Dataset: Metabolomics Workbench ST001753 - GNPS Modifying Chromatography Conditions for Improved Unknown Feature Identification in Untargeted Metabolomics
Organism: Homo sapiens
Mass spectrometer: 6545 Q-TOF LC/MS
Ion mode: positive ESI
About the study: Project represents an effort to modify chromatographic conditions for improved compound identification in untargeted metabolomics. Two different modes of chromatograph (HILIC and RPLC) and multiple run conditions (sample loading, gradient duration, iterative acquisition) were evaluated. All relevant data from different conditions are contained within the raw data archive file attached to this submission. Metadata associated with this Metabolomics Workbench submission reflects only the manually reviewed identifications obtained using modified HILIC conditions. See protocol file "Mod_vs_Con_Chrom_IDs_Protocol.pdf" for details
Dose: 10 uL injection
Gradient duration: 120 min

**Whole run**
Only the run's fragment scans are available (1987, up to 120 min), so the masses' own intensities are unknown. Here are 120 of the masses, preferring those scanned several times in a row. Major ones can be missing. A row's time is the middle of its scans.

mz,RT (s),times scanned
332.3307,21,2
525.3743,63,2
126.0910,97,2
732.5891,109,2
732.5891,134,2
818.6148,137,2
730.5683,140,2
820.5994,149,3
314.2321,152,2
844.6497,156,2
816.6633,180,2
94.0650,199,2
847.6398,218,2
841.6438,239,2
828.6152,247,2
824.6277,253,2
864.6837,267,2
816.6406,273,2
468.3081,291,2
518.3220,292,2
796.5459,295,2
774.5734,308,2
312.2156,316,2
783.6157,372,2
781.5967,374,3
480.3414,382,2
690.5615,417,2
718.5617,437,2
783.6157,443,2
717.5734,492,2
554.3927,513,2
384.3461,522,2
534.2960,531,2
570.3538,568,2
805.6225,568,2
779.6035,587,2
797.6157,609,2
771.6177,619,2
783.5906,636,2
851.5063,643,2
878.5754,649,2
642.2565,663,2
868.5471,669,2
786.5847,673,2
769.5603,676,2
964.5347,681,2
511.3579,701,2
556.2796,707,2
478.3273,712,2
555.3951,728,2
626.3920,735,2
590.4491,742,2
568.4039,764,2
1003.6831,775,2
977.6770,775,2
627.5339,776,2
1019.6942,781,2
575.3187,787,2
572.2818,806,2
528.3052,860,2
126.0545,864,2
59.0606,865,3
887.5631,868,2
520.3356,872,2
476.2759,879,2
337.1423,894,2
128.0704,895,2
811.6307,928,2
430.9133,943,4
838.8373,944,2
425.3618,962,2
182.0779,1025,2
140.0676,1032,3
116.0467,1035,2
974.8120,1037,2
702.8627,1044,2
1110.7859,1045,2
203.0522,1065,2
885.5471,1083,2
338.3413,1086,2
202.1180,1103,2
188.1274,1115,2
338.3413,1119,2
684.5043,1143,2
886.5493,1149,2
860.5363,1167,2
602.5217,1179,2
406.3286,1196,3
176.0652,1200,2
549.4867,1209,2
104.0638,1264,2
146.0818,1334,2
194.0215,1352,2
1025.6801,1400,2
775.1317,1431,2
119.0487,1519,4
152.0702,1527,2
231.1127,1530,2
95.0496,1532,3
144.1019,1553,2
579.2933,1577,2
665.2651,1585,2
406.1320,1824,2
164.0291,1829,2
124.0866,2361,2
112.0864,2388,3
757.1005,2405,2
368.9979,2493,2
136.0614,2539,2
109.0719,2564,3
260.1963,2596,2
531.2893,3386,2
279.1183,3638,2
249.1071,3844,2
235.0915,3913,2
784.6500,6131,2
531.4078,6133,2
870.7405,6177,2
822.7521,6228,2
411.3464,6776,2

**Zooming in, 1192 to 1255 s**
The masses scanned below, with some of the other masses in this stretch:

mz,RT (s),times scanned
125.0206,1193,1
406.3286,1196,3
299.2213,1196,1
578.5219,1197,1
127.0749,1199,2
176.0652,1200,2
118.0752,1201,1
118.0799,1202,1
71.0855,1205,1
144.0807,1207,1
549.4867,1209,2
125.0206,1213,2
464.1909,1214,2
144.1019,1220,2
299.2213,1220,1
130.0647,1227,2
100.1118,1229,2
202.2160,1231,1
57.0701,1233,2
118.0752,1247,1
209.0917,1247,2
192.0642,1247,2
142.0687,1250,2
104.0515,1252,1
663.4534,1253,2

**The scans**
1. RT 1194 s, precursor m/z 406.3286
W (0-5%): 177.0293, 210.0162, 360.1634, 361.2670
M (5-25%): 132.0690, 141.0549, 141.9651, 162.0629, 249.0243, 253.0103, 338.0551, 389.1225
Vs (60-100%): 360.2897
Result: Tentatively Minaxolone, CCOC1CC2(C)C(CCC3C4CCC(C(C)=O)C4(C)CC(N(C)C)C32)CC1O (C25H43NO3, [M+H]+).
Assigned peaks: 141.0549 C7H9O3+; 360.2897 C23H38NO2+ (loss of C2H6O)
Chance of each structure for C25H43NO3 [M+H]+: 59% Minaxolone, CCOC1CC2(C)C(CCC3C4CCC(C(C)=O)C4(C)CC(N(C)C)C32)CC1O; 41% none of these

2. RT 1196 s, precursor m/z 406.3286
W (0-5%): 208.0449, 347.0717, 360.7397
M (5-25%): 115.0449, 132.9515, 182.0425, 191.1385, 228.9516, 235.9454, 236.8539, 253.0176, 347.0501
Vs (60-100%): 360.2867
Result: Ion formula probably C25H44NO3+.

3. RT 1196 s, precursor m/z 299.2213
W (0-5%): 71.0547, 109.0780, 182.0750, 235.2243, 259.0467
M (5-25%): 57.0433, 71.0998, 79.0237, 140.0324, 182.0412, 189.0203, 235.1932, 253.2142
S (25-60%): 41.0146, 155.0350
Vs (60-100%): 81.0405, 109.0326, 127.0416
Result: Ion formula C17H31O4+; adduct and structure open. A better scan would help confirm this. Much of the strong signal is not assigned to this ion.

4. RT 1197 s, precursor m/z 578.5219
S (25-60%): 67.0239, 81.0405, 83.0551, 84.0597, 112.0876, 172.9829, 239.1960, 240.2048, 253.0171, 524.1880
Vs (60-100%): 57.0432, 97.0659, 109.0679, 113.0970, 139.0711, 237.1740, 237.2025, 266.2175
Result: Fragments with one fitting formula: 113.0970 C7H13O+.

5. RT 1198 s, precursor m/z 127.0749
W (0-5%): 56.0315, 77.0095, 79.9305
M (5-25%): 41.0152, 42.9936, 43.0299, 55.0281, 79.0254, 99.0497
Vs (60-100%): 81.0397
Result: Ion formula probably C7H11O2+. A better scan would help confirm this. Much of the strong signal is not assigned to this ion.

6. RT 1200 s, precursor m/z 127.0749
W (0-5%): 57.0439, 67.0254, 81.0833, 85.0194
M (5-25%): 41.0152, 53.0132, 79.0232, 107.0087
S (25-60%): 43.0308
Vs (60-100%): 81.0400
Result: Ion formula probably C7H11O2+. A better scan would help confirm this. Much of the strong signal is not assigned to this ion.

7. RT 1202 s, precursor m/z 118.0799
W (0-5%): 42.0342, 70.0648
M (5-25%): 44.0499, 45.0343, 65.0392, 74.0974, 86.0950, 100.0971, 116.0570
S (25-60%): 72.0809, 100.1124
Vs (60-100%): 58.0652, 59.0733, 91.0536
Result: Fragments with one fitting formula: 65.0392 C5H5+.

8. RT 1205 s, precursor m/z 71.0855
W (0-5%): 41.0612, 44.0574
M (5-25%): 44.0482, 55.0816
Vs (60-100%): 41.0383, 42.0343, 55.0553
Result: Ion formula C5H11+; adduct and structure open.
Assigned peaks: 41.0383 C3H5+ (loss of C2H6); 55.0553 C4H7+ (loss of CH4)

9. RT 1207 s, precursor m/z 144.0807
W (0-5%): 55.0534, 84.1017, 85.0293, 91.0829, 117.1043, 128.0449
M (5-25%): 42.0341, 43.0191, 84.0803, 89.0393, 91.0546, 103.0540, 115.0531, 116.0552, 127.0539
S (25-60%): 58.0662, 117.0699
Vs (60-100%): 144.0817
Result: Ion formula C10H10N+; adduct and structure open.
Assigned peaks: 42.0341 C2H4N+ (loss of C8H6); 55.0534 C4H7+ (loss of C6H3N); 89.0393 C7H5+ (loss of C3H5N); 91.0546 C7H7+ (loss of C3H3N); 103.0540 C8H7+ (loss of C2H3N); 115.0531 C9H7+ (loss of CH3N); 117.0699 C9H9+ (loss of HCN); 127.0539 C10H7+ (loss of NH3); 144.0817 C10H10N+ (precursor)

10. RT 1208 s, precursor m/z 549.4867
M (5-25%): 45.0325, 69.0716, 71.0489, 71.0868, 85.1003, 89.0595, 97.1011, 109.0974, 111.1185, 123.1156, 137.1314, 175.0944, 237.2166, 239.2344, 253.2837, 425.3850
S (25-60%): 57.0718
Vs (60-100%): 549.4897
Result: Ion formula probably C35H65O4+. A better scan would help confirm this.

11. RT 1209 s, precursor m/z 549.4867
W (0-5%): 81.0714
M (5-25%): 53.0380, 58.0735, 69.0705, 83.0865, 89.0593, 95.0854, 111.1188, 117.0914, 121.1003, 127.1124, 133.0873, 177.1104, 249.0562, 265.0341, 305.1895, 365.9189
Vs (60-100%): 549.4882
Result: Ion formula probably C35H65O4+.

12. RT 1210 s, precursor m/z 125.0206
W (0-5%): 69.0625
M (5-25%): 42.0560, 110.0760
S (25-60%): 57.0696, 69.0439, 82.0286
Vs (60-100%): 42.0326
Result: Ion formula C4H6NaO3+; adduct and structure open. This ion alone may not settle the call. Much of the strong signal is not assigned to this ion.

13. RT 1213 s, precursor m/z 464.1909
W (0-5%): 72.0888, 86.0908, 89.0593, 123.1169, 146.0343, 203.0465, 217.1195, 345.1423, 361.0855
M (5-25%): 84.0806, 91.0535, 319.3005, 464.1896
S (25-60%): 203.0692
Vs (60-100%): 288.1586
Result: C23H30NO9+; most likely C23H29NO9 as [M+H]+. No structure assigned.
Assigned peaks: 84.0806 C5H10N+; 91.0535 C7H7+; 123.1169 C9H15+; 203.0692 C12H11O3+; 288.1586 C17H22NO3+ (loss of C6H8O6); 464.1896 C23H30NO9+ (precursor)
Chance of each structure for C23H29NO9 [M+H]+: 21% COc1cc(C=CC=CC(=O)N2CCCCC2)ccc1OC1OC(C(=O)O)C(O)C(O)C1O (in silico); 3% COc1ccc(C=CC=CC(=O)N2CCCCC2)cc1OC1OC(C(=O)O)C(O)C(O)C1O (in silico); 76% none of these

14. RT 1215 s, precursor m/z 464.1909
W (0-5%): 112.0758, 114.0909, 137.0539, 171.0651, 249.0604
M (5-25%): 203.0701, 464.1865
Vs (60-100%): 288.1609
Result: C23H30NO9+; most likely C23H29NO9 as [M+H]+. No structure assigned. Class: Organooxygen compounds.
Assigned peaks: 203.0701 C12H11O3+; 288.1609 C17H22NO3+ (loss of C6H8O6); 464.1865 C23H30NO9+ (precursor)
Chance of each structure for C23H29NO9 [M+H]+: 21% COc1cc(C=CC=CC(=O)N2CCCCC2)ccc1OC1OC(C(=O)O)C(O)C(O)C1O (in silico); 3% COc1ccc(C=CC=CC(=O)N2CCCCC2)cc1OC1OC(C(=O)O)C(O)C(O)C1O (in silico); 76% none of these

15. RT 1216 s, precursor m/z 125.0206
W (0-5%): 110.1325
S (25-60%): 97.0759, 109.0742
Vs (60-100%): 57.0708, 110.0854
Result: Ion formula probably C4H6NaO3+. Much of the strong signal is not assigned to this ion.

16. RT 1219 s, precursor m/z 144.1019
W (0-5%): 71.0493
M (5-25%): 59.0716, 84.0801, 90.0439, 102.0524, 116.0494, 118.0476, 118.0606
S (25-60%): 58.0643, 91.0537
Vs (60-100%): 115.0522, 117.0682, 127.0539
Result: Ion formula probably C7H14NO2+. Much of the strong signal is not assigned to this ion.

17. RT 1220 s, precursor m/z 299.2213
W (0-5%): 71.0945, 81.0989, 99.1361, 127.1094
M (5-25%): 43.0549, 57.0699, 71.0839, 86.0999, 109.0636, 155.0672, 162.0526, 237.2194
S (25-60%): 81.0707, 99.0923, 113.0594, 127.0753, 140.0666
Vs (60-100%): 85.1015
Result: C17H31O4+; most likely C17H30O4 as [M+H]+. No structure assigned. Class: Carboxylic acids and derivatives.
Assigned peaks: 43.0549 C3H7+; 57.0699 C4H9+; 81.0707 C6H9+; 85.1015 C6H13+; 113.0594 C6H9O2+ (loss of C11H22O2); 127.0753 C7H11O2+ (loss of C10H20O2)
Chance of each structure for C17H30O4 [M+H]+: 11% 2-(7-methyloctoxycarbonyl)cyclohexane-1-carboxylic acid, CC(C)CCCCCCOC(=O)C1CCCCC1C(=O)O (in silico); 10% Mono-isononyl-cyclohexane-1,2-dicarboxylate, CCCCC(C)CCCOC(=O)C1CCCCC1C(=O)O; 79% none of these

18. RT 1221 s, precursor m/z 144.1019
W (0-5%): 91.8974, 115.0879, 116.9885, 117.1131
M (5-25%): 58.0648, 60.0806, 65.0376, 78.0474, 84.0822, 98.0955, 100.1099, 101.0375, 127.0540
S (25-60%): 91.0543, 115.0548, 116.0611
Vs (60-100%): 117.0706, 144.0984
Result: Ion formula probably C7H14NO2+.

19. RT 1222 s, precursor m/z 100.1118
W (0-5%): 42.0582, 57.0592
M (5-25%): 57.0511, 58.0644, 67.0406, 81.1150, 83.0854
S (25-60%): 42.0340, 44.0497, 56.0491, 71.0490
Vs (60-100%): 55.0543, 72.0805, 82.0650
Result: C6H14N+; most likely C6H13N as [M+H]+. No structure assigned.
Assigned peaks: 42.0340 C2H4N+ (loss of C4H10); 44.0497 C2H6N+ (loss of C4H8); 55.0543 C4H7+ (loss of C2H7N); 56.0491 C3H6N+ (loss of C3H8); 58.0644 C3H8N+ (loss of C3H6); 72.0805 C4H10N+ (loss of C2H4); 83.0854 C6H11+ (loss of NH3)
Chance of each structure for C6H13N [M+H]+: 4% Cyclohexylamine, NC1CCCCC1; 4% 4-Methylpiperidine, CC1CCNCC1; 4% Hexamethyleneimine, C1CCCNCC1; 88% none of these

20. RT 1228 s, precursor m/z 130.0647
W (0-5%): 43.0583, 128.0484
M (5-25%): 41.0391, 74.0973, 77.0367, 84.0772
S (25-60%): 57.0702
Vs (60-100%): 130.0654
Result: Ion formula probably C9H8N+. A better scan would help confirm this.

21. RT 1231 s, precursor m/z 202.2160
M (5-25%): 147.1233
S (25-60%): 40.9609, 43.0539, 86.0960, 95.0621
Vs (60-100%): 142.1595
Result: C12H28NO+; most likely C12H27NO as [M+H]+. No structure assigned.
Assigned peaks: 43.0539 C3H7+ (loss of C9H21NO); 86.0960 C5H12N+ (loss of C7H16O); 142.1595 C9H20N+ (loss of C3H8O)

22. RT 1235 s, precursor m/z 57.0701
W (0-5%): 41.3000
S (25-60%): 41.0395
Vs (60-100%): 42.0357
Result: Ion formula probably C4H9+. May be an in-source fragment. Much of the strong signal is not assigned to this ion.

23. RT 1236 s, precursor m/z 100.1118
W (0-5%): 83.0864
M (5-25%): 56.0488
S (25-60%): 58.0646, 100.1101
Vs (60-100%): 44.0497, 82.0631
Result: C6H14N+; most likely C6H13N as [M+H]+. No structure assigned.
Assigned peaks: 44.0497 C2H6N+ (loss of C4H8); 56.0488 C3H6N+ (loss of C3H8); 58.0646 C3H8N+ (loss of C3H6); 83.0864 C6H11+ (loss of NH3)
Chance of each structure for C6H13N [M+H]+: 14% 1-ethyl-2-methylcyclopropan-1-amine, CCC1(N)CC1C; 5% N-ethenyl-N-methylpropan-1-amine, C=CN(C)CCC; 5% 1,2,3-trimethylazetidine, CC1CN(C)C1C; 76% none of these

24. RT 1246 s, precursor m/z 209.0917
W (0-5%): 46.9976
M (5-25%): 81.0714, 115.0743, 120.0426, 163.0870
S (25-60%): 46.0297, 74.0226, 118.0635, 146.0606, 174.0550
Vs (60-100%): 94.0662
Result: Level 3: C10H12N2O3 | [M+H]+ | Kynurenine or isomer | C(=O)(CC(N)C(=O)O)c1ccccc1N. Class: Organic oxygen compounds / Organooxygen compounds.
Assigned peaks: 74.0226 C2H4NO2+ (loss of C8H9NO); 94.0662 C6H8N+ (loss of C4H5NO3); 146.0606 C9H8NO+ (loss of CH5NO2); 174.0550 C10H8NO2+ (loss of H2O + NH3)

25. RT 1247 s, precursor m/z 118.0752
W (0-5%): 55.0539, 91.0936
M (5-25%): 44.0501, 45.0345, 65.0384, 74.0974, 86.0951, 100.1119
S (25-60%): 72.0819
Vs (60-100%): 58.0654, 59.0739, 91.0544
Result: Fragments with one fitting formula: 58.0654 C3H8N+, 45.0345 C2H5O+, 44.0501 C2H6N+.

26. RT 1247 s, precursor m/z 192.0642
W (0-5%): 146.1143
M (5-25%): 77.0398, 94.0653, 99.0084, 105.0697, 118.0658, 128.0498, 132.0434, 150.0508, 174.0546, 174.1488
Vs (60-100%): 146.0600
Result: C10H10NO3+; most likely C10H9NO3 as [M+H]+. No structure assigned.
Assigned peaks: 94.0653 C6H8N+ (loss of C4H2O3); 99.0084 C4H3O3+ (loss of C6H7N); 105.0697 C8H9+ (loss of C2HNO3); 118.0658 C8H8N+ (loss of C2H2O3); 128.0498 C9H6N+ (loss of CH2O2 + H2O); 132.0434 C8H6NO+ (loss of C2H4O2); 146.0600 C9H8NO+ (loss of CH2O2); 174.0546 C10H8NO2+ (loss of H2O)

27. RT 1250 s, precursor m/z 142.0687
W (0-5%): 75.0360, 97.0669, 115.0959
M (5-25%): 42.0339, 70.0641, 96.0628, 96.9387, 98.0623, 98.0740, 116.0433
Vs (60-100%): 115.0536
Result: Fragments with one fitting formula: 70.0641 C4H8N+, 42.0339 C2H4N+.

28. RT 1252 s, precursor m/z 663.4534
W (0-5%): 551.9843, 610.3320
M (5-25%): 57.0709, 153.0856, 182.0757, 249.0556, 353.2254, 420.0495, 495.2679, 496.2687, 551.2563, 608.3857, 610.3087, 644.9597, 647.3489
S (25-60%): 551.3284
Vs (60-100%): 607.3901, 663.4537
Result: C42H64O4P+; most likely C42H63O4P as [M+H]+. No structure assigned. Class: Organic phosphoric acids and derivatives.
Assigned peaks: 57.0709 C4H9+; 495.2679 C30H40O4P+ (loss of C12H24); 551.3284 C34H48O4P+ (loss of C8H16); 607.3901 C38H56O4P+ (loss of C4H8); 663.4537 C42H64O4P+ (precursor)
Chance of each structure for C42H63O4P [M+H]+: 39% Tris(2,4-di-tert-butylphenyl)phosphate, CC(C)(C)c1ccc(OP(=O)(Oc2ccc(C(C)(C)C)cc2C(C)(C)C)Oc2ccc(C(C)(C)C)cc2C(C)(C)C)c(C(C)(C)C)c1; 5% CC(C)(C)c1cc(OP(=O)(Oc2ccc(C(C)(C)C)cc2C(C)(C)C)Oc2ccc(C(C)(C)C)cc2C(C)(C)C)cc(C(C)(C)C)c1; 3% tris[3,5-di(butan-2-yl)phenyl] phosphate, CCC(C)c1cc(OP(=O)(Oc2cc(C(C)CC)cc(C(C)CC)c2)Oc2cc(C(C)CC)cc(C(C)CC)c2)cc(C(C)CC)c1; 53% none of these

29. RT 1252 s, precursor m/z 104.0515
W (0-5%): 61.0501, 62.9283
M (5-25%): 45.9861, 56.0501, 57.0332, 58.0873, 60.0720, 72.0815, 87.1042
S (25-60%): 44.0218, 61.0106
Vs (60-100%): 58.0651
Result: Fragments with one fitting formula: 58.0651 C3H8N+, 56.0501 C3H6N+.

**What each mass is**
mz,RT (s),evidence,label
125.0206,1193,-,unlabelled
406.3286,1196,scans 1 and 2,"tentatively Minaxolone, C25H43NO3 [M+H]+"
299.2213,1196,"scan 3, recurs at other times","probably C17H31O4+ (the spectrum may be mixed) (perhaps background, or a peak's tail)"
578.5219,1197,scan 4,unlabelled
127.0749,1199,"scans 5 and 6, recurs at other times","tentatively C7H11O2+ (the spectrum may be mixed) (perhaps background, or a peak's tail)"
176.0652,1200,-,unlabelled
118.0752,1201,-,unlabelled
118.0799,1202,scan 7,unlabelled
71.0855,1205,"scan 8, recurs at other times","C5H11+ (perhaps background, or a peak's tail)"
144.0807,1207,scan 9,C10H10N+
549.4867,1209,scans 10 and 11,tentatively C35H65O4+
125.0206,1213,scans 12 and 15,probably C4H6NaO3+ (the spectrum may be mixed)
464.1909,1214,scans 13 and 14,probably C23H29NO9 [M+H]+
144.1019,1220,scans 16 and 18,tentatively C7H14NO2+ (the spectrum may be mixed)
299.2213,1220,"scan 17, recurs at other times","probably C17H30O4 [M+H]+ (perhaps background, or a peak's tail)"
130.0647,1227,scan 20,tentatively C9H8N+
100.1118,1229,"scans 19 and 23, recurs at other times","probably C6H13N [M+H]+ (perhaps background, or a peak's tail)"
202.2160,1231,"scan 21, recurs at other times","probably C12H27NO [M+H]+ (perhaps background, or a peak's tail)"
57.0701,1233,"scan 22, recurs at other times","tentatively C4H9+ (the spectrum may be mixed) (perhaps background, or a peak's tail)"
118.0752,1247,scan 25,unlabelled
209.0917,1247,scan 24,"tentatively Kynurenine or an isomer, C10H12N2O3 [M+H]+"
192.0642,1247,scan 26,probably C10H9NO3 [M+H]+
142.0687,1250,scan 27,unlabelled
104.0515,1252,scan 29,unlabelled
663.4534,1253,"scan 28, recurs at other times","probably C42H63O4P [M+H]+ (perhaps background, or a peak's tail)"